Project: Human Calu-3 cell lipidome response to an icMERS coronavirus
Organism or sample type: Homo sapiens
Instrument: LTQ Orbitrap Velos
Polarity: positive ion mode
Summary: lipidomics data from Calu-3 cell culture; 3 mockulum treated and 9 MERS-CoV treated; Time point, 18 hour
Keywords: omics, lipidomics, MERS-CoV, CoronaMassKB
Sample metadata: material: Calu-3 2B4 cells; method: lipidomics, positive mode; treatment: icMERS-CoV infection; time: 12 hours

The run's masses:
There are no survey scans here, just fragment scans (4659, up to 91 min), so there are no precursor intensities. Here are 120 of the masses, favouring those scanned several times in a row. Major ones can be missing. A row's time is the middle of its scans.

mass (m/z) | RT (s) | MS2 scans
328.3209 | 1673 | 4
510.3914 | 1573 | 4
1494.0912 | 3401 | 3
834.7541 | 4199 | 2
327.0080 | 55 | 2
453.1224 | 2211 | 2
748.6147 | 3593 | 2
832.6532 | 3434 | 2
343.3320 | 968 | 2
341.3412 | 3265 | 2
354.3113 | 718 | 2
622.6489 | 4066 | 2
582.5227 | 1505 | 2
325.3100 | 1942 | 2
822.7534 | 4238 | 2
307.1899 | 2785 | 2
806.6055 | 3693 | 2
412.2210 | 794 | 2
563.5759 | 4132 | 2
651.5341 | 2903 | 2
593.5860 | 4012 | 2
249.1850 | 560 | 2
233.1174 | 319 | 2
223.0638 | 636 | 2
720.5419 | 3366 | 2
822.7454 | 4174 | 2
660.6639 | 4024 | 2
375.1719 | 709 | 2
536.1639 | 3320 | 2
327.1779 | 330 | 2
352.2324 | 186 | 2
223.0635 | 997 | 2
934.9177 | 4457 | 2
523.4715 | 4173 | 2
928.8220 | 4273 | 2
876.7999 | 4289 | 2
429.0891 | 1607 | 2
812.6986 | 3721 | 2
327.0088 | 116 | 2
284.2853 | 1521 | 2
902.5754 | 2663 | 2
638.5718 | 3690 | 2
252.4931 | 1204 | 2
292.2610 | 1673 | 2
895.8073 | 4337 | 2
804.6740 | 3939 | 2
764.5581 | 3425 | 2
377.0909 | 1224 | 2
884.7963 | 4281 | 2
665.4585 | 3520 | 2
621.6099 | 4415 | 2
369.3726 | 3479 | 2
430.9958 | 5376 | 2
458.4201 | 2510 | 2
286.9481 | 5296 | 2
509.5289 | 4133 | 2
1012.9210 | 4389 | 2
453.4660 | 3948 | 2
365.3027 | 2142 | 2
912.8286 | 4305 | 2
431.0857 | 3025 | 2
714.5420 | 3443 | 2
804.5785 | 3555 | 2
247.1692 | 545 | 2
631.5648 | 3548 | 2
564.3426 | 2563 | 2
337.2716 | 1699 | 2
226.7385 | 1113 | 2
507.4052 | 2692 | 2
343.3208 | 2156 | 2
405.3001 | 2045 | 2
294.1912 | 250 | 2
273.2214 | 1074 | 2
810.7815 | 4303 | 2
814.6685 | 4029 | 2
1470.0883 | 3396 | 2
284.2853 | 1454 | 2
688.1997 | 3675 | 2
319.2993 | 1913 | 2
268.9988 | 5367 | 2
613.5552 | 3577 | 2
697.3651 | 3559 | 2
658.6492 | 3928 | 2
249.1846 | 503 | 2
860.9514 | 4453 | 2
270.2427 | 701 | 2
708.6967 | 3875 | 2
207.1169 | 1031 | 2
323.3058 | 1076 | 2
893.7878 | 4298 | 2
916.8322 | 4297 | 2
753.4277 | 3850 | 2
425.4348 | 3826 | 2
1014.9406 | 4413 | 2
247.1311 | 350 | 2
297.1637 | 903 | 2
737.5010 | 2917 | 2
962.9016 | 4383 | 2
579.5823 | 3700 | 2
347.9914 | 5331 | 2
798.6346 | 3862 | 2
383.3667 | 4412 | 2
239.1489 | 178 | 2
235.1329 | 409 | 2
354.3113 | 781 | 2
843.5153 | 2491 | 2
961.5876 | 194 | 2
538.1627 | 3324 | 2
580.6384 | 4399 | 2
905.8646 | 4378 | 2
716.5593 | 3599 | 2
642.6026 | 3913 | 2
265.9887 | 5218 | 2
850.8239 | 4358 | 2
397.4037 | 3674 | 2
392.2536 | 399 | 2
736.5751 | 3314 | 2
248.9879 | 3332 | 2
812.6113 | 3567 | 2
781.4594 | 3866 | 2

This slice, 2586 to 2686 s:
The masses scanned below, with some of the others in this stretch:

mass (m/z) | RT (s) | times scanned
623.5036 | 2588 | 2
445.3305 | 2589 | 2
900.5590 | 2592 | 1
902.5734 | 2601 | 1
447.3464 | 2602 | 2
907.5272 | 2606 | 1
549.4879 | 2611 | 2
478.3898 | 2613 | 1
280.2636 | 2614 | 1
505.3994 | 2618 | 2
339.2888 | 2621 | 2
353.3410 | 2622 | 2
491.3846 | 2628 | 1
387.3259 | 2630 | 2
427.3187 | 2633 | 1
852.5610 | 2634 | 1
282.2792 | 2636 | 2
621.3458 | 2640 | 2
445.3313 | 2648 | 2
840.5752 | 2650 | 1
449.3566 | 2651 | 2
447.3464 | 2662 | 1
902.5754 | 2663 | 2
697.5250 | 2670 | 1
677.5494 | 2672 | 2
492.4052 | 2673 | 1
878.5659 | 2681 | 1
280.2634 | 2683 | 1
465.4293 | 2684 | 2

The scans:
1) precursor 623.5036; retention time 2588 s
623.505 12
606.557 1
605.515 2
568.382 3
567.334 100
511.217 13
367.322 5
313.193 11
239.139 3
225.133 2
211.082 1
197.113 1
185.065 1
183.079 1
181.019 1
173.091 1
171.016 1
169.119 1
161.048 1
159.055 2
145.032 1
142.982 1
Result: Tentative composition C41H67O4+. A better scan would help confirm this. Some main peaks are unassigned, so the spectrum may be mixed.

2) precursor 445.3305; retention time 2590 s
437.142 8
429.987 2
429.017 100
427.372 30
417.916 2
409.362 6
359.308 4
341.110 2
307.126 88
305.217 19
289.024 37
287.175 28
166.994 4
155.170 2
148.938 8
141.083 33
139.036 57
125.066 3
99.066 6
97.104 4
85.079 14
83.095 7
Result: Tentative composition C28H45O4+. A better scan would help confirm this. Some main peaks are unassigned, so the spectrum may be mixed.

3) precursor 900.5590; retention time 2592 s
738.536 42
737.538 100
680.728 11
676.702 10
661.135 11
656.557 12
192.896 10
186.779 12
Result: Probably PI 38:6, C47H79O13P, as [M+NH4]+. This ion alone may not settle the call. (p = 0.84).
Peak formulas, by exact mass: m/z 737.538 C46H73O7+

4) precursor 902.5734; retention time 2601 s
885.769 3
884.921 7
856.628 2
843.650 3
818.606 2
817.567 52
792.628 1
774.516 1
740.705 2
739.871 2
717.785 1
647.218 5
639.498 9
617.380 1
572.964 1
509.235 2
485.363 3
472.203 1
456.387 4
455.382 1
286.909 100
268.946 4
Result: Tentative composition C47H85NO13P+. This ion alone may not settle the call.

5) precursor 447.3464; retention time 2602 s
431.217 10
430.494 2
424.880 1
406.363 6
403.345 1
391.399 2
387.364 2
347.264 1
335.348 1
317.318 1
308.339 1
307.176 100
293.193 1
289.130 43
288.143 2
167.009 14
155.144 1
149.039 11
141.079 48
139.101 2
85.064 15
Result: Tentative composition C28H47O4+. Some main peaks are unassigned, so the spectrum may be mixed.

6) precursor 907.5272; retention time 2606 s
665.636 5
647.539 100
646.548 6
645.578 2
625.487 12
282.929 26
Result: Tentative composition C47H81NaO13P+. A better scan would help confirm this. (p = 0.60).
Peak formulas, by exact mass: m/z 625.487 C33H69O10+

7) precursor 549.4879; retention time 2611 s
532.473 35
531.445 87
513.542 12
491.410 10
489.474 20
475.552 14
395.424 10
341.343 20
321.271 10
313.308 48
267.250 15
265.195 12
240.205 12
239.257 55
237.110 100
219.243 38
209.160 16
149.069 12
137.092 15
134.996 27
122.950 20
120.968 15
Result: The ion is C35H65O4+. A better scan would help confirm this.

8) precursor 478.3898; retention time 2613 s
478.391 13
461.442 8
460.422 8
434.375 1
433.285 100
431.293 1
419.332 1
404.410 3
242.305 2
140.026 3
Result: Tentative composition C29H52NO4+. A better scan would help confirm this. Some main peaks are unassigned, so the spectrum may be mixed.

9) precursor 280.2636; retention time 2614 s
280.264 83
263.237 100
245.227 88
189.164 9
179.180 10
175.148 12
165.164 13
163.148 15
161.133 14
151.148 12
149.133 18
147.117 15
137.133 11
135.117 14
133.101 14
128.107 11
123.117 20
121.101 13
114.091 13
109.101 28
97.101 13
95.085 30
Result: Ion C18H34NO+, likely [M+H]+ of C18H33NO; structure open. (p = 0.88). Class: Fatty Acyls.
Peak formulas, by exact mass: m/z 280.264 C18H34NO+ precursor; m/z 263.237 C18H31O+ loss of NH3; m/z 245.227 C18H29+ loss of H2O + NH3; m/z 179.180 C13H23+ loss of C5H11NO; m/z 165.164 C12H21+ loss of C6H13NO; m/z 163.148 C12H19+ loss of C6H15NO; m/z 151.148 C11H19+ loss of C7H15NO; m/z 149.133 C11H17+ loss of C7H17NO; m/z 147.117 C11H15+; m/z 137.133 C10H17+ loss of C8H17NO; m/z 135.117 C10H15+ loss of C8H19NO; m/z 133.101 C10H13+; m/z 128.107 C7H14NO+ loss of C11H20; m/z 123.117 C9H15+ loss of C9H19NO; m/z 121.101 C9H13+ loss of C9H21NO; m/z 114.091 C6H12NO+ loss of C12H22; m/z 109.101 C8H13+ loss of C10H21NO; m/z 97.101 C7H13+ loss of C11H21NO; m/z 95.085 C7H11+ loss of C11H23NO

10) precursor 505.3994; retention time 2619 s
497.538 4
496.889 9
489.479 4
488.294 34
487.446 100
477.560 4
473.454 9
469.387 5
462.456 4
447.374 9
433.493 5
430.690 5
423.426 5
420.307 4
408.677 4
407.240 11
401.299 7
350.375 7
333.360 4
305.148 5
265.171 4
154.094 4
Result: The ion is C30H53N2O4+. A better scan would help confirm this.

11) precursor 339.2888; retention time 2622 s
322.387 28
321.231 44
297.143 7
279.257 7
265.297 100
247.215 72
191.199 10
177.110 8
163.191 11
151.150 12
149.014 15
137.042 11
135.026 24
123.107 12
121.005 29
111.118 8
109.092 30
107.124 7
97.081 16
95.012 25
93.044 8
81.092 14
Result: Tentative composition C21H39O3+. A better scan would help confirm this.

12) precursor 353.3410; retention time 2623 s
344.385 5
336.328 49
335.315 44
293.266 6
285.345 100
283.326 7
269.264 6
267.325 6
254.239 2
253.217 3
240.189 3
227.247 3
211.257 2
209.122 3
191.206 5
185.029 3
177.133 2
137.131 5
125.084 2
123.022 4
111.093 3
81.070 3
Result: The ion is C23H45O2+. A better scan would help confirm this. Some main peaks are unassigned, so the spectrum may be mixed.

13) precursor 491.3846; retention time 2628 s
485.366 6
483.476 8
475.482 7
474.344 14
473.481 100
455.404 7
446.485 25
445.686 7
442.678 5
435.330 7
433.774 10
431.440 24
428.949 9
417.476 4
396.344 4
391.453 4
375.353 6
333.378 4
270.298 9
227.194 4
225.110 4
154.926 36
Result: Tentative composition C29H51N2O4+. A better scan would help confirm this. Some main peaks are unassigned, so the spectrum may be mixed.

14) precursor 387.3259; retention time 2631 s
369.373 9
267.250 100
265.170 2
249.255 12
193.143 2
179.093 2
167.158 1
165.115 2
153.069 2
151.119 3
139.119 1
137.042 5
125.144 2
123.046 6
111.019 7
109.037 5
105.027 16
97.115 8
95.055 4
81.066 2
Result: The ion is C26H43O2+. A better scan would help confirm this. Some main peaks are unassigned, so the spectrum may be mixed.

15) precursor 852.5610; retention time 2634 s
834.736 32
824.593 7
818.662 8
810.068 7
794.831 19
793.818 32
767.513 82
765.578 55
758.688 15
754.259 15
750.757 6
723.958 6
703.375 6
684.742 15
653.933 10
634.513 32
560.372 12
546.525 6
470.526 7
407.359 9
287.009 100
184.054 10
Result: Tentative composition C43H83NO13P+. This ion alone may not settle the call.

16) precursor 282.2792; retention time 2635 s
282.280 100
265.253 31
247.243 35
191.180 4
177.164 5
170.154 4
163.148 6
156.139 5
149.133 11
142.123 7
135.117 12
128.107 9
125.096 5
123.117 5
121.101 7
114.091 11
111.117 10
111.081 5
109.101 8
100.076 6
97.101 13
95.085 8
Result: A weak lead: FA 18:1 amide, C18H35NO, [M+H]+. (p = 0.61).
Peak formulas, by exact mass: m/z 282.280 C18H36NO+ precursor; m/z 265.253 C18H33O+ loss of NH3; m/z 247.243 C18H31+ loss of H2O + NH3; m/z 170.154 C10H20NO+ loss of C8H16; m/z 156.139 C9H18NO+ loss of C9H18; m/z 149.133 C11H17+; m/z 142.123 C8H16NO+ loss of C10H20; m/z 135.117 C10H15+; m/z 128.107 C7H14NO+ loss of C11H22; m/z 125.096 C8H13O+ loss of C10H23N; m/z 123.117 C9H15+ loss of C9H21NO; m/z 121.101 C9H13+; m/z 114.091 C6H12NO+ loss of C12H24; m/z 111.117 C8H15+ loss of C10H21NO; m/z 111.081 C7H11O+ loss of C11H25N; m/z 109.101 C8H13+ loss of C10H23NO; m/z 100.076 C5H10NO+ loss of C13H26; m/z 97.101 C7H13+ loss of C11H23NO; m/z 95.085 C7H11+ loss of C11H25NO

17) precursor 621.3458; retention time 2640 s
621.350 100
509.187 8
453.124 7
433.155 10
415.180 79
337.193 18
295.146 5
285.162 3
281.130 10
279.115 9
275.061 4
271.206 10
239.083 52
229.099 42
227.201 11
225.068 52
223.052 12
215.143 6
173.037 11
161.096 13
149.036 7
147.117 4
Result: Tentative formulas, best first: C34H55O6P2+, score 0.54. If right, neutral C34H54O6P2, [M+H]+. Assuming C34H55O6P2+: assigned ions: 415.180 C20H33O5P2+, 337.193 C19H30O3P+, 295.146 C16H24O3P+, 281.130 C15H22O3P+, 279.115 C15H20O3P+, 271.206 C19H27O+, 239.083 C12H16O3P+, 229.099 C11H18O3P+, 227.201 C14H27O2+, 225.068 C11H14O3P+, 223.052 C11H12O3P+, 215.143 C15H19O+, 173.037 C7H10O3P+, 161.096 C11H13O+, 149.036 C5H10O3P+, 147.117 C11H15+. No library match.

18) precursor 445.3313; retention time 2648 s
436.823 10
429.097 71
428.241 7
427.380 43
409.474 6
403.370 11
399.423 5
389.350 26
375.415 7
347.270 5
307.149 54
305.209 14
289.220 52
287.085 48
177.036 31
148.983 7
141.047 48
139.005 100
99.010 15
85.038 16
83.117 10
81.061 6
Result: Tentative composition C28H45O4+. A better scan would help confirm this. Some main peaks are unassigned, so the spectrum may be mixed.

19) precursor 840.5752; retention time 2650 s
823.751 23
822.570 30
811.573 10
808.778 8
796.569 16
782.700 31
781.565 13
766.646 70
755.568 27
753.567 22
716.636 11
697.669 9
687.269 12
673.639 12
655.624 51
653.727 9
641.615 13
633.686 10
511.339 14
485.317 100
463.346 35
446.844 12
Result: Tentative composition C46H83NO10P+.

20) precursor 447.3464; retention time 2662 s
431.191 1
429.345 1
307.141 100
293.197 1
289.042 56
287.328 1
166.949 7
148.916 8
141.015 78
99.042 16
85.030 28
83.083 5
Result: Tentative composition C28H47O4+. A better scan would help confirm this. Some main peaks are unassigned, so the spectrum may be mixed.

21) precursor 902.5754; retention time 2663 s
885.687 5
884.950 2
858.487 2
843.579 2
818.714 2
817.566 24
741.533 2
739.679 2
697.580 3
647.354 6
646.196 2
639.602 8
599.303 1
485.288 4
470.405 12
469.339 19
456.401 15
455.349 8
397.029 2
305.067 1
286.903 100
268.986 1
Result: Tentative composition C47H85NO13P+. This ion alone may not settle the call. Some main peaks are unassigned, so the spectrum may be mixed.

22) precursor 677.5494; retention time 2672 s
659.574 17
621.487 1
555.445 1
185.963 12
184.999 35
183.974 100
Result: Reads as inorganic or metal-containing ion. (p = 0.65)

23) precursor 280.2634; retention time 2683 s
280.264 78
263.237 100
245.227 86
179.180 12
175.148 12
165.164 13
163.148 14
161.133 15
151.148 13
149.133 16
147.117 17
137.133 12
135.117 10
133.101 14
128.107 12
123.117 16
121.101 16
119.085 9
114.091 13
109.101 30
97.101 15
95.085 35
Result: Ion C18H34NO+, likely [M+H]+ of C18H33NO; structure open. (p = 0.87). Class: Fatty Acyls.
Peak formulas, by exact mass: m/z 280.264 C18H34NO+ precursor; m/z 263.237 C18H31O+ loss of NH3; m/z 245.227 C18H29+ loss of H2O + NH3; m/z 179.180 C13H23+ loss of C5H11NO; m/z 165.164 C12H21+ loss of C6H13NO; m/z 163.148 C12H19+ loss of C6H15NO; m/z 151.148 C11H19+ loss of C7H15NO; m/z 149.133 C11H17+ loss of C7H17NO; m/z 147.117 C11H15+; m/z 137.133 C10H17+ loss of C8H17NO; m/z 135.117 C10H15+ loss of C8H19NO; m/z 133.101 C10H13+; m/z 128.107 C7H14NO+ loss of C11H20; m/z 123.117 C9H15+ loss of C9H19NO; m/z 121.101 C9H13+ loss of C9H21NO; m/z 119.085 C9H11+; m/z 114.091 C6H12NO+ loss of C12H22; m/z 109.101 C8H13+ loss of C10H21NO; m/z 97.101 C7H13+ loss of C11H21NO; m/z 95.085 C7H11+ loss of C11H23NO

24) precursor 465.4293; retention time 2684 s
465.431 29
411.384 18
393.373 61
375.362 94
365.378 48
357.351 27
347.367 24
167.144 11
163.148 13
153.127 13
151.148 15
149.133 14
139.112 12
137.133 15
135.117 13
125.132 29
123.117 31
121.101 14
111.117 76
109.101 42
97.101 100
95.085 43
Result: Tentative composition C30H57O3+. (p = 0.58).
Peak formulas, by exact mass: m/z 465.431 C30H57O3+ precursor; m/z 411.384 C26H51O3+ loss of C4H6; m/z 393.373 C26H49O2+ loss of C4H8O; m/z 375.362 C26H47O+ loss of C4H10O2; m/z 365.378 C25H49O+ loss of C5H8O2; m/z 347.367 C25H47+ loss of C5H10O3; m/z 167.144 C11H19O+; m/z 163.148 C12H19+; m/z 153.127 C10H17O+; m/z 151.148 C11H19+; m/z 149.133 C11H17+; m/z 139.112 C9H15O+; m/z 137.133 C10H17+; m/z 135.117 C10H15+; m/z 125.132 C9H17+; m/z 123.117 C9H15+; m/z 121.101 C9H13+; m/z 111.117 C8H15+; m/z 109.101 C8H13+; m/z 97.101 C7H13+; m/z 95.085 C7H11+

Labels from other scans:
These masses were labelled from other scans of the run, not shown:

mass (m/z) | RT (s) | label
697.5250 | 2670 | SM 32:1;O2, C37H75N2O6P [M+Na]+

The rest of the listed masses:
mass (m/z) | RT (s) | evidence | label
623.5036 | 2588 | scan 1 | tentatively C41H67O4+ (the spectrum may be mixed)
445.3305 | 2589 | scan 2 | tentatively C28H45O4+ (the spectrum may be mixed)
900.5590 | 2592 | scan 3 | likely PI 38:6, C47H79O13P [M+NH4]+
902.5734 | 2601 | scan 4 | tentatively C47H85NO13P+
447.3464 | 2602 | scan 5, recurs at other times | tentatively C28H47O4+ (the spectrum may be mixed) (perhaps background, or a peak's tail)
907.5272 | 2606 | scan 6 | tentatively C47H81NaO13P+
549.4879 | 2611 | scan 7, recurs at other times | probably C35H65O4+ (perhaps background, or a peak's tail)
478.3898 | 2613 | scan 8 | tentatively C29H52NO4+ (the spectrum may be mixed)
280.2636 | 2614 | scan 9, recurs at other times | probably C18H33NO [M+H]+ (perhaps background, or a peak's tail)
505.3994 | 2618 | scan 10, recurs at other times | probably C30H53N2O4+ (perhaps background, or a peak's tail)
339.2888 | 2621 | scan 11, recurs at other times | tentatively C21H39O3+ (perhaps background, or a peak's tail)
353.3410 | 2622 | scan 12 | probably C23H45O2+ (the spectrum may be mixed)
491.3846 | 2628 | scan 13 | tentatively C29H51N2O4+ (the spectrum may be mixed)
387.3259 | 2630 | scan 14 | probably C26H43O2+ (the spectrum may be mixed)
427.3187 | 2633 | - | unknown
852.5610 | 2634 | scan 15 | tentatively C43H83NO13P+
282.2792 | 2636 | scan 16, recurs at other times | tentatively FA 18:1 amide, C18H35NO [M+H]+, usually a lab contaminant (perhaps background, or a peak's tail)
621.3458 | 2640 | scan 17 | unknown
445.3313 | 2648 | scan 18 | tentatively C28H45O4+ (the spectrum may be mixed)
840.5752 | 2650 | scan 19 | tentatively C46H83NO10P+
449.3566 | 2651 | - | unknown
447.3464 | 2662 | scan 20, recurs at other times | tentatively C28H47O4+ (the spectrum may be mixed) (perhaps background, or a peak's tail)
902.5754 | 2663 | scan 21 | tentatively C47H85NO13P+ (the spectrum may be mixed)
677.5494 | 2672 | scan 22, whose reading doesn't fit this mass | unknown
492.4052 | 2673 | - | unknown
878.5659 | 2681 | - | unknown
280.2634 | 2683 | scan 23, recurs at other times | probably C18H33NO [M+H]+ (perhaps background, or a peak's tail)
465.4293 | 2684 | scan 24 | tentatively C30H57O3+